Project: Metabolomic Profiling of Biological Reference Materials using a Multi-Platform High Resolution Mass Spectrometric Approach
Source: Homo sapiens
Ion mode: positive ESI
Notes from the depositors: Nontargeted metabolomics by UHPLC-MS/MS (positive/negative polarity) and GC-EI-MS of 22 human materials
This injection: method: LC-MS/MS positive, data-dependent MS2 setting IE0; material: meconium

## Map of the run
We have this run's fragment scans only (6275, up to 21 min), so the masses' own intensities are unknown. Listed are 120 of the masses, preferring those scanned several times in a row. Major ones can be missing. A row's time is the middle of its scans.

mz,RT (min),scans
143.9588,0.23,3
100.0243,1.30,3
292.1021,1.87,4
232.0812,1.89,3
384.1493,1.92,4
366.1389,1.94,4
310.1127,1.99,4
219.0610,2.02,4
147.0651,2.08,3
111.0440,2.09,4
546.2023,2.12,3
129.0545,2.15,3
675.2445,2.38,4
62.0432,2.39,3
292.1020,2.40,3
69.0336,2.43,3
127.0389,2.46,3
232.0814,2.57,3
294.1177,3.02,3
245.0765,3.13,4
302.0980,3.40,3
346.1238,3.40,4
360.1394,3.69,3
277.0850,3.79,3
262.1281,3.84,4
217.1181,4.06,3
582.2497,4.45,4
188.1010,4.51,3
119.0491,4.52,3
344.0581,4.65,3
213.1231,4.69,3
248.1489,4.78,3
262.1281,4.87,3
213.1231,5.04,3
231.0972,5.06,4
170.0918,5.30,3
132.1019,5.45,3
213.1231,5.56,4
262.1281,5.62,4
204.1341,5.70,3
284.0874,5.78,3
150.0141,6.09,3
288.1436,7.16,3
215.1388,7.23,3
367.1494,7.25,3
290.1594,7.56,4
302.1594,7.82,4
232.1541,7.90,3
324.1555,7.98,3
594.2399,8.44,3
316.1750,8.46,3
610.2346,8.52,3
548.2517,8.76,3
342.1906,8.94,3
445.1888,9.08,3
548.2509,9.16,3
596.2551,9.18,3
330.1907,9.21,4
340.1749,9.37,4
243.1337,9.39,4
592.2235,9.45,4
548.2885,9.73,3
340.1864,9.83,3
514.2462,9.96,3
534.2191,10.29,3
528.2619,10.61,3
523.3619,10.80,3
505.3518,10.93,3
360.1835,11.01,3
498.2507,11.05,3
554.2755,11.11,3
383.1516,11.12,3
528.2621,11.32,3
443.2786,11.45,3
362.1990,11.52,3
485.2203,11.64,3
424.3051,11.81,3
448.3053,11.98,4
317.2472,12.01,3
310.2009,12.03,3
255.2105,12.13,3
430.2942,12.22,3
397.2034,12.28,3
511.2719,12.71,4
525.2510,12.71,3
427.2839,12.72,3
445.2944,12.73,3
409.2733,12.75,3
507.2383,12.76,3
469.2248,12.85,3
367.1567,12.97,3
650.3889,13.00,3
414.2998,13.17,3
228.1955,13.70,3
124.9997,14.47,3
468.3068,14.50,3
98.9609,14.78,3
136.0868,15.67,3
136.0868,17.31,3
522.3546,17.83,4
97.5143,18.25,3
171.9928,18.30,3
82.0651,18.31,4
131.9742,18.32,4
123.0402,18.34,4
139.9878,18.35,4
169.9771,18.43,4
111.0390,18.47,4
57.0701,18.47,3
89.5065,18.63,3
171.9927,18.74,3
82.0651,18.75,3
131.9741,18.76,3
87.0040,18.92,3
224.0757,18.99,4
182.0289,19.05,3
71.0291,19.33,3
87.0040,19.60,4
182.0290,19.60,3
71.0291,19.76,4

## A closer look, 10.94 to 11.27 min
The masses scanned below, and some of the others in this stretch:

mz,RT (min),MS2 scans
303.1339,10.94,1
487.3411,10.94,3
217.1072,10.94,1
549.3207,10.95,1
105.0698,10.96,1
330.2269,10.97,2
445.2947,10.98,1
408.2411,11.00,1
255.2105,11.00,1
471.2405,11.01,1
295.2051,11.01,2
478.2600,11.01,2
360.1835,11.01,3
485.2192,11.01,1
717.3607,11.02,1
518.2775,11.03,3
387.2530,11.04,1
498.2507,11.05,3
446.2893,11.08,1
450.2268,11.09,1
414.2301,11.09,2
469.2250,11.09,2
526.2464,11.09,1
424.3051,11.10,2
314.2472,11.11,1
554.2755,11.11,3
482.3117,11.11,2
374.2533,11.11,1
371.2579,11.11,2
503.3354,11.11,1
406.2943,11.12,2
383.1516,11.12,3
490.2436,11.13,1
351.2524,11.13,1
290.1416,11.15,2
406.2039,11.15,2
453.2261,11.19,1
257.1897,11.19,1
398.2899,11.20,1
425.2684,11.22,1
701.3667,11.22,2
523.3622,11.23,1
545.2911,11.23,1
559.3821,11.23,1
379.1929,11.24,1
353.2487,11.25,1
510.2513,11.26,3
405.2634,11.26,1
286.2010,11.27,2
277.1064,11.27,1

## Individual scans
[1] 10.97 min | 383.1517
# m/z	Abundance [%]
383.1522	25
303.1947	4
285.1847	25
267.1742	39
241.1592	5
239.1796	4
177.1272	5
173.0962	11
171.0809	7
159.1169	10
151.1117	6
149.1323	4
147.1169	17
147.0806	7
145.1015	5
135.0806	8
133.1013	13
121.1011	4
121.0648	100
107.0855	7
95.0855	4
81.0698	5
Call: Ion C19H27O6S+; neutral C19H26O6S, RDBE 7; structure open.
Fragment ions: 81.0698 C6H9+; 95.0855 C7H11+; 107.0855 C8H11+; 121.0648 C8H9O+; 133.1013 C10H13+; 135.0806 C9H11O+; 145.1015 C11H13+; 147.0806 C10H11O+; 147.1169 C11H15+; 151.1117 C10H15O+; 159.1169 C12H15+; 171.0809 C12H11O+; 173.0962 C12H13O+; 177.1272 C12H17O+; 239.1796 C18H23+; 241.1592 C17H21O+; 285.1847 C19H25O2+ loss of H2O4S; 303.1947 C19H27O3+ loss of SO3; 383.1522 C19H27O6S+ (precursor)

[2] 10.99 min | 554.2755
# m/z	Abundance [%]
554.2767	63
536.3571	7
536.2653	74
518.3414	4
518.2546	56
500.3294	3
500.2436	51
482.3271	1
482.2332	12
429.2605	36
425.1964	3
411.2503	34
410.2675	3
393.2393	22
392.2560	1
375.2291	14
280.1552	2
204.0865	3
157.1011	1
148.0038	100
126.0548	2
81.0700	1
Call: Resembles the [M+Na]+ spectrum of Taurodeoxycholic acid (CC(CCC(=O)NCCS(=O)(=O)O)C1CCC2C3CCC4CC(O)CCC4(C)C3CC(O)C12C, m/z 522.2860); the precursor differs by +O2. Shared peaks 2, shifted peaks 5. So [M+Na]+ of C26H45NO8S. The formula is firmer than the structure.
Fragment ions: 429.2605 C24H38NaO5+; 536.2653 C26H43NNaO7S+ loss of H2O; 554.2767 C26H45NNaO8S+ (precursor)

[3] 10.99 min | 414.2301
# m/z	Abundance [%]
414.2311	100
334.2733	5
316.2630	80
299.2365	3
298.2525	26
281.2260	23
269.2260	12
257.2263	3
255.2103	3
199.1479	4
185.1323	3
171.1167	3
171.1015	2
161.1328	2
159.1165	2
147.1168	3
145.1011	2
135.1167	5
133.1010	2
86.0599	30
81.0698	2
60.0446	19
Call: Ion formula probably C21H36NO5S+. Confidence 0.65. Likely class: Steroids and steroid derivatives.
Fragment ions: 60.0446 C2H6NO+; 86.0599 C4H8NO+; 135.1167 C10H15+; 171.1167 C13H15+; 199.1479 C15H19+; 269.2260 C20H29+; 316.2630 C21H34NO+ loss of H2O4S; 334.2733 C21H36NO2+ loss of SO3; 414.2311 C21H36NO5S+ (precursor)

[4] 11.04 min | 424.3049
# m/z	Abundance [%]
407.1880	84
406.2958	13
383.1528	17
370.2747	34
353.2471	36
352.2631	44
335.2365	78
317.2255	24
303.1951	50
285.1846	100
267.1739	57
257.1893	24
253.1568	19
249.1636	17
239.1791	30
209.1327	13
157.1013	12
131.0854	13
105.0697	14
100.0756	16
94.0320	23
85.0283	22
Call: Ion formula probably C24H42NO5+.

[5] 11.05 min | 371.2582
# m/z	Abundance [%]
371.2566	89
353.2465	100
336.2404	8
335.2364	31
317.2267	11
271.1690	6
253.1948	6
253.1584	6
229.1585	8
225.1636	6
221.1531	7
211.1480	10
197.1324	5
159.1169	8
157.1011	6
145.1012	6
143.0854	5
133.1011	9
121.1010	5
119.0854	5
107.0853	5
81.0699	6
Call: Composition C24H35O3+; not identified further. Confidence 1.00. Likely class: Steroids and steroid derivatives.
Fragment ions: 81.0699 C6H9+; 107.0853 C8H11+; 119.0854 C9H11+; 121.1010 C9H13+; 133.1011 C10H13+; 143.0854 C11H11+; 145.1012 C11H13+; 157.1011 C12H13+; 159.1169 C12H15+; 197.1324 C15H17+; 211.1480 C16H19+; 221.1531 C14H21O2+; 225.1636 C17H21+; 229.1585 C16H21O+; 253.1584 C18H21O+; 253.1948 C19H25+; 271.1690 C18H23O2+; 317.2267 C24H29+ loss of 3 H2O; 335.2364 C24H31O+ loss of 2 H2O; 353.2465 C24H33O2+ loss of H2O; 371.2566 C24H35O3+ (precursor)

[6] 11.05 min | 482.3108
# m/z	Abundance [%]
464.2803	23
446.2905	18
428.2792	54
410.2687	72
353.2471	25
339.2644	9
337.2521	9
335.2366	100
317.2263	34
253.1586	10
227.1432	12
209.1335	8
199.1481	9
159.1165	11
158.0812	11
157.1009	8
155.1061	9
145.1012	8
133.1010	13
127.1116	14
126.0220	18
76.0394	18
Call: C26H44NO7+; most likely C26H43NO7 as [M+H]+. No structure assigned. Confidence 0.87. Likely class: Steroids and steroid derivatives.
Fragment ions: 76.0394 C2H6NO2+; 127.1116 C8H15O+; 133.1010 C10H13+; 145.1012 C11H13+; 155.1061 C9H15O2+; 157.1009 C12H13+; 158.0812 C7H12NO3+; 159.1165 C12H15+; 199.1481 C15H19+; 227.1432 C16H19O+; 253.1586 C18H21O+; 317.2263 C24H29+; 335.2366 C24H31O+; 337.2521 C24H33O+; 353.2471 C24H33O2+; 410.2687 C26H36NO3+; 428.2792 C26H38NO4+ loss of 3 H2O; 446.2905 C26H40NO5+ loss of 2 H2O

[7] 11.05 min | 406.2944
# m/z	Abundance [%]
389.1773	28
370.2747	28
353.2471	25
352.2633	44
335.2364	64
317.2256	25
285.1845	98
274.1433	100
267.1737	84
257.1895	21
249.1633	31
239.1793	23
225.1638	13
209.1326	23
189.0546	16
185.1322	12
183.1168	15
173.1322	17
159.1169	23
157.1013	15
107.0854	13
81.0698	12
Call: Ion formula probably C24H40NO4+.

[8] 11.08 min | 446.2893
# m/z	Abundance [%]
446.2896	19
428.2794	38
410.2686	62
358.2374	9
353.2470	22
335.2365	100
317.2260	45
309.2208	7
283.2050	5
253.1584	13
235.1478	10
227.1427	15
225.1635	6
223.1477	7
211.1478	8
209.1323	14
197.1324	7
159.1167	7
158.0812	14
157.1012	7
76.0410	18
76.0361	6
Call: Elutes with scan 6, and the two masses fit one molecule, C26H43NO7, as [M+H]+ there and [M+H-2H2O]+ here. So this ion is probably C26H40NO5+.
Fragment ions: 157.1012 C12H13+; 158.0812 C7H12NO3+; 159.1167 C12H15+; 197.1324 C15H17+; 209.1323 C16H17+; 211.1478 C16H19+; 223.1477 C17H19+; 225.1635 C17H21+; 227.1427 C16H19O+; 235.1478 C18H19+; 253.1584 C18H21O+; 283.2050 C20H27O+; 309.2208 C22H29O+; 317.2260 C24H29+; 335.2365 C24H31O+; 353.2470 C24H33O2+ loss of C2H7NO3; 358.2374 C22H32NO3+ loss of C4H8O2; 410.2686 C26H36NO3+ loss of 2 H2O; 428.2794 C26H38NO4+ loss of H2O; 446.2896 C26H40NO5+ (precursor)

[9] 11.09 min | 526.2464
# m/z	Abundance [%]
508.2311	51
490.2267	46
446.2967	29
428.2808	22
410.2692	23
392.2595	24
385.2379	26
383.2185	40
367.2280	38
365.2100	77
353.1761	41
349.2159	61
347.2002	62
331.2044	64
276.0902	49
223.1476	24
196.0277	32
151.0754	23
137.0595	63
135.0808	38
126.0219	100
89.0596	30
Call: Ion formula probably C26H40NO8S+. Confidence 0.80.
Fragment ions: 89.0596 C4H9O2+; 126.0219 C2H8NO3S+; 135.0808 C9H11O+; 137.0595 C8H9O2+; 151.0754 C9H11O2+; 196.0277 C5H10NO5S+; 223.1476 C17H19+; 276.0902 C11H18NO5S+; 331.2044 C24H27O+; 347.2002 C24H27O2+; 349.2159 C24H29O2+; 365.2100 C24H29O3+; 367.2280 C24H31O3+; 385.2379 C24H33O4+; 428.2808 C26H38NO4+ loss of H2O4S; 490.2267 C26H36NO6S+ loss of 2 H2O

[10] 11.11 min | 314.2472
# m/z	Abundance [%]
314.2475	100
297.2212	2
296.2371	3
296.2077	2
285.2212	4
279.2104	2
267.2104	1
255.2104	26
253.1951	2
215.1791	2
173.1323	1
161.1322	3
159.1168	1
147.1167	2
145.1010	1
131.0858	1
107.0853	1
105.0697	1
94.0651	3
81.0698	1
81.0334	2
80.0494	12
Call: C21H32NO+; most likely C21H31NO as [M+H]+. No structure assigned. Confidence 0.70. Likely class: Steroids and steroid derivatives.
Fragment ions: 80.0494 C5H6N+; 81.0334 C5H5O+; 81.0698 C6H9+; 94.0651 C6H8N+; 105.0697 C8H9+; 107.0853 C8H11+; 147.1167 C11H15+; 159.1168 C12H15+; 161.1322 C12H17+; 173.1323 C13H17+; 215.1791 C16H23+ loss of C5H9NO; 253.1951 C19H25+ loss of C2H7NO; 255.2104 C19H27+ loss of C2H5NO; 267.2104 C20H27+ loss of CH5NO; 279.2104 C21H27+ loss of H2O + NH3; 285.2212 C20H29O+ loss of CH3N; 296.2371 C21H30N+ loss of H2O; 297.2212 C21H29O+ loss of NH3; 314.2475 C21H32NO+ (precursor)
Structure candidates for C21H31NO [M+H]+, most likely first: CC12CCC3C(CC=C4CC(O)CCC43C)C1=CCC2C1CN1, p=0.16; CC12CCC3C(CCC4CC(O)CCC43C)C1CCC2=CC#N, p=0.07; CC12CCC3C(CCC4Cc5[nH]ccc5CC43C)C1CCC2O, p=0.07; CC(=NO)C1=CCC2C3CC=C4CCCCC4(C)C3CCC12C, p=0.05; CC12CCC3C(CCC4CC(C=C=N)CCC43C)C1CCC2=O (in silico), p=0.03; none of these, p=0.62

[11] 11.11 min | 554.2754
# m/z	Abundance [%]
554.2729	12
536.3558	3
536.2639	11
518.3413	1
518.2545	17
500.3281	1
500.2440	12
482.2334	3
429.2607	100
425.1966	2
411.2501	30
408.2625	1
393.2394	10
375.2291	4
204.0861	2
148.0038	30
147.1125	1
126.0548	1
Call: Level 3: related to the [M+Na]+ ion of a known compound, CC(CCC(=O)NCCS(=O)(=O)O)C1CCC2C3C(O)CC4CC(=O)CCC4(C)C3CC(O)C12C, with +H2O (+18.0106 Da). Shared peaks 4, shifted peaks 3. Ion formula C26H45NNaO8S+. The scaffold is a hypothesis.
Fragment ions: 429.2607 C24H38NaO5+; 536.2639 C26H43NNaO7S+ loss of H2O; 554.2729 C26H45NNaO8S+ (precursor)

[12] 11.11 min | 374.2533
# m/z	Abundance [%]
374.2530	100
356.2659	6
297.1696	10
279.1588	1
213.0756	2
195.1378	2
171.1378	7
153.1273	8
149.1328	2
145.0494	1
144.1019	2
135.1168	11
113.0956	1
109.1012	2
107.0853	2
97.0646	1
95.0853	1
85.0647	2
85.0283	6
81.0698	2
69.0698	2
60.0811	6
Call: acylcarnitine; CAR 12:1;O2; C19H35NO6; [M+H]+.
Fragment ions: 60.0811 C3H10N+; 69.0698 C5H9+; 81.0698 C6H9+; 85.0283 C4H5O2+; 85.0647 C5H9O+; 95.0853 C7H11+; 97.0646 C6H9O+; 107.0853 C8H11+; 109.1012 C8H13+; 113.0956 C7H13O+; 135.1168 C10H15+; 144.1019 C7H14NO2+; 145.0494 C6H9O4+; 149.1328 C11H17+; 153.1273 C10H17O+; 171.1378 C10H19O2+; 195.1378 C12H19O2+; 279.1588 C16H23O4+; 297.1696 C16H25O5+; 374.2530 C19H36NO6+ (precursor)

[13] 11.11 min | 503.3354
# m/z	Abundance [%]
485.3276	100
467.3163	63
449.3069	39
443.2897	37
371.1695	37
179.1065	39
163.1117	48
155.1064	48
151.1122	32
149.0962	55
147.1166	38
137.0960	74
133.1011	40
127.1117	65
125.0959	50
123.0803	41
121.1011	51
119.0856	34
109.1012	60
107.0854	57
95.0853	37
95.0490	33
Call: Composition C30H47O6+; not identified further. Confidence 0.99.
Fragment ions: 95.0490 C6H7O+; 95.0853 C7H11+; 107.0854 C8H11+; 109.1012 C8H13+; 119.0856 C9H11+; 121.1011 C9H13+; 123.0803 C8H11O+; 125.0959 C8H13O+; 127.1117 C8H15O+; 133.1011 C10H13+; 137.0960 C9H13O+; 147.1166 C11H15+; 149.0962 C10H13O+; 151.1122 C10H15O+; 155.1064 C9H15O2+; 163.1117 C11H15O+; 179.1065 C11H15O2+; 467.3163 C30H43O4+ loss of 2 H2O; 485.3276 C30H45O5+ loss of H2O

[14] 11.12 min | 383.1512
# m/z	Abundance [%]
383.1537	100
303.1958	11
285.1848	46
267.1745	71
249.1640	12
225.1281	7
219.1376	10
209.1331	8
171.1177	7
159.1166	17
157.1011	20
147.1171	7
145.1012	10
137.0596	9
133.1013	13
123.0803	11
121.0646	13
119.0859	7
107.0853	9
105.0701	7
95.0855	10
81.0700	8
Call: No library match. No formula scored well. Mass differences fit SO3 to 303.1958. Low-mass fragments fit 159.1166 C12H15+, 157.1011 C12H13+, 147.1171 C11H15+, 145.1012 C11H13+, 133.1013 C10H13+, 123.0803 C8H11O+, 121.0646 C8H9O+, 119.0859 C9H11+, 107.0853 C8H11+, 105.0701 C8H9+, 95.0855 C7H11+, 81.0700 C6H9+.

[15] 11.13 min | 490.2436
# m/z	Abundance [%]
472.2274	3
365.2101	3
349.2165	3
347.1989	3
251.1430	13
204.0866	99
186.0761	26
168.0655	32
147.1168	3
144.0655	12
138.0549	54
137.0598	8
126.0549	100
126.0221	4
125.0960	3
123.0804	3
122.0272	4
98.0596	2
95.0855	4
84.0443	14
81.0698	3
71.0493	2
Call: C26H36NO8+; most likely C26H35NO8 as [M+H]+. No structure assigned. Confidence 0.92.
Fragment ions: 84.0443 C4H6NO+; 95.0855 C7H11+; 126.0549 C6H8NO2+; 137.0598 C8H9O2+; 138.0549 C7H8NO2+; 144.0655 C6H10NO3+; 168.0655 C8H10NO3+; 186.0761 C8H12NO4+; 204.0866 C8H14NO5+; 251.1430 C18H19O+
Structure candidates for C26H35NO8 [M+H]+, most likely first: CC(=O)NC1C(OC2CC(=O)C3(C)CCC4c5ccc(O)cc5CCC4C23)OC(CO)C(O)C1O, p=0.11; CC(=O)NC1C(OC2CC3C4CCc5cc(O)ccc5C4CCC3(C)C2=O)OC(CO)C(O)C1O (in silico), p=0.06; none of these, p=0.83

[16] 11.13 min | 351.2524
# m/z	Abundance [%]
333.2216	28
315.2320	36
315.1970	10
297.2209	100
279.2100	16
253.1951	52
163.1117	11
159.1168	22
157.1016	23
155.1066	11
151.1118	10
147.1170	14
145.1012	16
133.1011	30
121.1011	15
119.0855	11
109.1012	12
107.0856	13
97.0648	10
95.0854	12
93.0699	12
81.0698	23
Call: Composition C21H35O4+; not identified further. Confidence 1.00.
Fragment ions: 81.0698 C6H9+; 93.0699 C7H9+; 95.0854 C7H11+; 97.0648 C6H9O+; 107.0856 C8H11+; 109.1012 C8H13+; 119.0855 C9H11+; 121.1011 C9H13+; 133.1011 C10H13+; 145.1012 C11H13+; 147.1170 C11H15+; 151.1118 C10H15O+; 155.1066 C9H15O2+; 157.1016 C12H13+; 159.1168 C12H15+; 163.1117 C11H15O+; 253.1951 C19H25+; 279.2100 C21H27+; 297.2209 C21H29O+ loss of 3 H2O; 315.2320 C21H31O2+ loss of 2 H2O

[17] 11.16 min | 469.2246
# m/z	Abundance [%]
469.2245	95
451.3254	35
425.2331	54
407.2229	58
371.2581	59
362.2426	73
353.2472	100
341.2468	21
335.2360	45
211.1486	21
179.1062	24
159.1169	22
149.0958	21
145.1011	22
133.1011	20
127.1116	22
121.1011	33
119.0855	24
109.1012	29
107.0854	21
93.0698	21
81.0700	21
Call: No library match. No formula scored well. Low-mass fragments fit 159.1169 C12H15+, 149.0958 C10H13O+, 145.1011 C11H13+, 133.1011 C10H13+, 127.1116 C8H15O+, 121.1011 C9H13+, 119.0855 C9H11+, 109.1012 C8H13+, 107.0854 C8H11+, 93.0698 C7H9+, 81.0700 C6H9+.

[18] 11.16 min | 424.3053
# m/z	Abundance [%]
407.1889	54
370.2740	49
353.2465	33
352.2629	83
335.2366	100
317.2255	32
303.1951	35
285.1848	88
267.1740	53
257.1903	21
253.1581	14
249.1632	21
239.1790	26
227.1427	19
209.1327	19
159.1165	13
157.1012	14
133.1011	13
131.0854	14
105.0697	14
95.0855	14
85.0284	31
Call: Ion formula probably C24H42NO5+. Confidence 0.69. Likely class: Steroids and steroid derivatives.
Fragment ions: 85.0284 C4H5O2+; 95.0855 C7H11+; 105.0697 C8H9+; 131.0854 C10H11+; 133.1011 C10H13+; 157.1012 C12H13+; 159.1165 C12H15+; 209.1327 C16H17+; 227.1427 C16H19O+; 335.2366 C24H31O+; 352.2629 C24H34NO+; 353.2465 C24H33O2+; 370.2740 C24H36NO2+ loss of 3 H2O

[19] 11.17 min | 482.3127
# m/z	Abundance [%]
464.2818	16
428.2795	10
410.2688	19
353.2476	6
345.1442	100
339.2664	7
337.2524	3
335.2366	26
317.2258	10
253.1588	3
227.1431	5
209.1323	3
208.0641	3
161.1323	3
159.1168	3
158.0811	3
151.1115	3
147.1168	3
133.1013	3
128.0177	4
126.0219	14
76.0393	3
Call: Ion formula probably C26H44NO7+. A better scan would help confirm this. Much of the strong signal is not assigned to this ion.

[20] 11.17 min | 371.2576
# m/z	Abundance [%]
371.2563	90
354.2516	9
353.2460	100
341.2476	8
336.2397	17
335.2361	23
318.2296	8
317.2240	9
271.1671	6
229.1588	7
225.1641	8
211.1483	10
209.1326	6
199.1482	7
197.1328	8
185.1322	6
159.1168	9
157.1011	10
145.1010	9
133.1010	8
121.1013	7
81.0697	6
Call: Composition C24H35O3+; not identified further. Confidence 1.00. Likely class: Steroids and steroid derivatives.
Fragment ions: 81.0697 C6H9+; 121.1013 C9H13+; 133.1010 C10H13+; 145.1010 C11H13+; 157.1011 C12H13+; 159.1168 C12H15+; 185.1322 C14H17+; 197.1328 C15H17+; 199.1482 C15H19+; 209.1326 C16H17+; 211.1483 C16H19+; 225.1641 C17H21+; 229.1588 C16H21O+; 335.2361 C24H31O+ loss of 2 H2O; 341.2476 C23H33O2+ loss of CH2O; 353.2460 C24H33O2+ loss of H2O; 371.2563 C24H35O3+ (precursor)

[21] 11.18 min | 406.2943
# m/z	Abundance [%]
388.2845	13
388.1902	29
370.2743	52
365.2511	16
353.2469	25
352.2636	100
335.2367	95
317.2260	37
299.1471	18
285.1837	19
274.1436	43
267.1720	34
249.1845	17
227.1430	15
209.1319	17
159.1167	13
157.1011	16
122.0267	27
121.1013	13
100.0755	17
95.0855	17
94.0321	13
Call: Composition C24H40NO4+; not identified further. Confidence 0.98. Likely class: Steroids and steroid derivatives.
Fragment ions: 95.0855 C7H11+; 100.0755 C5H10NO+; 121.1013 C9H13+; 157.1011 C12H13+; 159.1167 C12H15+; 209.1319 C16H17+; 249.1845 C16H25O2+; 317.2260 C24H29+; 335.2367 C24H31O+; 352.2636 C24H34NO+ loss of 3 H2O; 353.2469 C24H33O2+ loss of 2 H2O + NH3; 370.2743 C24H36NO2+ loss of 2 H2O; 388.2845 C24H38NO3+ loss of H2O
Structure candidates for C24H39NO4 [M+H]+, most likely first: CC(CCC(N)=O)C1CCC2C3C(=O)CC4CC(O)CCC4(C)C3CC(O)C12C (in silico), p=0.11; CC(CCC(N)=O)C1CCC2C3C(O)CC4CC(O)C=CC4(C)C3CC(O)C12C, p=0.10; CC(CCC(=O)O)C1CCC2C3C(O)CC4CC(N)CCC4(C)C3CC(=O)C12C, p=0.10; none of these, p=0.69

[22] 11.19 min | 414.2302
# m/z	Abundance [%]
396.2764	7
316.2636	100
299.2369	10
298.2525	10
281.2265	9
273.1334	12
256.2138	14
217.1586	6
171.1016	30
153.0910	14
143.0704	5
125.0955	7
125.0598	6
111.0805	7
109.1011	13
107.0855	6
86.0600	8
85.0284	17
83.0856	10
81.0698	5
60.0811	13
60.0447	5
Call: Ion formula probably C21H36NO5S+. Confidence 0.84.
Fragment ions: 60.0447 C2H6NO+; 60.0811 C3H10N+; 81.0698 C6H9+; 83.0856 C6H11+; 85.0284 C4H5O2+; 86.0600 C4H8NO+; 107.0855 C8H11+; 109.1011 C8H13+; 111.0805 C7H11O+; 125.0598 C7H9O2+; 125.0955 C8H13O+; 143.0704 C7H11O3+; 153.0910 C9H13O2+; 171.1016 C9H15O3+; 217.1586 C15H21O+; 316.2636 C21H34NO+ loss of H2O4S
Structure candidates for C21H32O5S [M+NH4]+, most likely first: pregnenolone sulfate, CC(=O)C1CCC2C3CC=C4CC(OS(=O)(=O)O)CCC4(C)C3CCC12C, p=0.10; none of these, p=0.90

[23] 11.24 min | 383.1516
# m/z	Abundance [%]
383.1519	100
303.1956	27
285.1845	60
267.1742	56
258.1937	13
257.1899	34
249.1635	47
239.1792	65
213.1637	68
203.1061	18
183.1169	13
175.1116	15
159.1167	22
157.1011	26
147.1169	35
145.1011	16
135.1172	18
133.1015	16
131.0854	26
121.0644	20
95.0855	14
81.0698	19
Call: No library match. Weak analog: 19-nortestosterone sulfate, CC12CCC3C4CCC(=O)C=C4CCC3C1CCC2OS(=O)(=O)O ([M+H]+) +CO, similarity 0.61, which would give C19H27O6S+. Candidate ion formulas, none certain: C19H27O6S+, score 0.21. Mass differences fit SO3 to 303.1956. Low-mass fragments fit 159.1167 C12H15+, 157.1011 C12H13+, 147.1169 C11H15+, 145.1011 C11H13+, 135.1172 C10H15+, 133.1015 C10H13+, 131.0854 C10H11+, 95.0855 C7H11+, 81.0698 C6H9+.

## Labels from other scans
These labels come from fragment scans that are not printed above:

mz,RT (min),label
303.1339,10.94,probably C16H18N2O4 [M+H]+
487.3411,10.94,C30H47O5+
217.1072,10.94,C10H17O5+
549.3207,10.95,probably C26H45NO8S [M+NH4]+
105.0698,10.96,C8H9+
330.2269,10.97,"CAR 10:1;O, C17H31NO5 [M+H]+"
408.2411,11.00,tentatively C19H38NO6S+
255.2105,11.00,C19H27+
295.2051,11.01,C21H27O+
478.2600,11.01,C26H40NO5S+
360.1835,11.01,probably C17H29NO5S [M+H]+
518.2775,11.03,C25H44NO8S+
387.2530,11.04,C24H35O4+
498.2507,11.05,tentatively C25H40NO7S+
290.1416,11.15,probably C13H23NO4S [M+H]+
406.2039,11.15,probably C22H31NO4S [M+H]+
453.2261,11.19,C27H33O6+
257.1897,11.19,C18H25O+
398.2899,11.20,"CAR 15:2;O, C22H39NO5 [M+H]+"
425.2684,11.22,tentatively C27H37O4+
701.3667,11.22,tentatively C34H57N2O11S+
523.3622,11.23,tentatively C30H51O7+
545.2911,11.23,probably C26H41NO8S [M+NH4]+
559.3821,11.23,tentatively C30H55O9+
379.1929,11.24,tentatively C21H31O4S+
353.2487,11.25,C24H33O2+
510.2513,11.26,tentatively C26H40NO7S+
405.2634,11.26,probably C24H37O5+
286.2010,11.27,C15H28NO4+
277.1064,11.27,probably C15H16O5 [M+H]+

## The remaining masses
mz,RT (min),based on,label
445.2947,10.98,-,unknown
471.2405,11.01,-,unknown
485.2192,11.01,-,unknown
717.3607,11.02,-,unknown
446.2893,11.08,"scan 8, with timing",probably [M+H-2H2O]+ of the molecule that gives 482.3117 (C26H43NO7)
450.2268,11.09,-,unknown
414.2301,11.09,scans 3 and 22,tentatively C21H36NO5S+
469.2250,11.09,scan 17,unknown
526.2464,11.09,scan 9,tentatively C26H40NO8S+
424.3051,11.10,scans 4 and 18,tentatively C24H42NO5+
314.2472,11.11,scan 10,probably C21H31NO [M+H]+
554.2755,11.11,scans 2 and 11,probably C26H45NO8S [M+Na]+
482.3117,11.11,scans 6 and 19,probably C26H43NO7 [M+H]+
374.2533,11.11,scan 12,"CAR 12:1;O2, C19H35NO6 [M+H]+"
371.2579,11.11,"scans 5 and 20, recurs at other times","C24H35O3+ (perhaps background, or a peak's tail)"
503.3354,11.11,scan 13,C30H47O6+
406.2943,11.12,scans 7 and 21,tentatively C24H40NO4+
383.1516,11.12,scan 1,C19H27O6S+
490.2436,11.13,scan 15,probably C26H35NO8 [M+H]+
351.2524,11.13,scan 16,C21H35O4+

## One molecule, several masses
- At 11.11 min, 2 masses probably come from one molecule, C26H43NO7: 482.3117 [M+H]+ and 446.2893 [M+H-2H2O]+.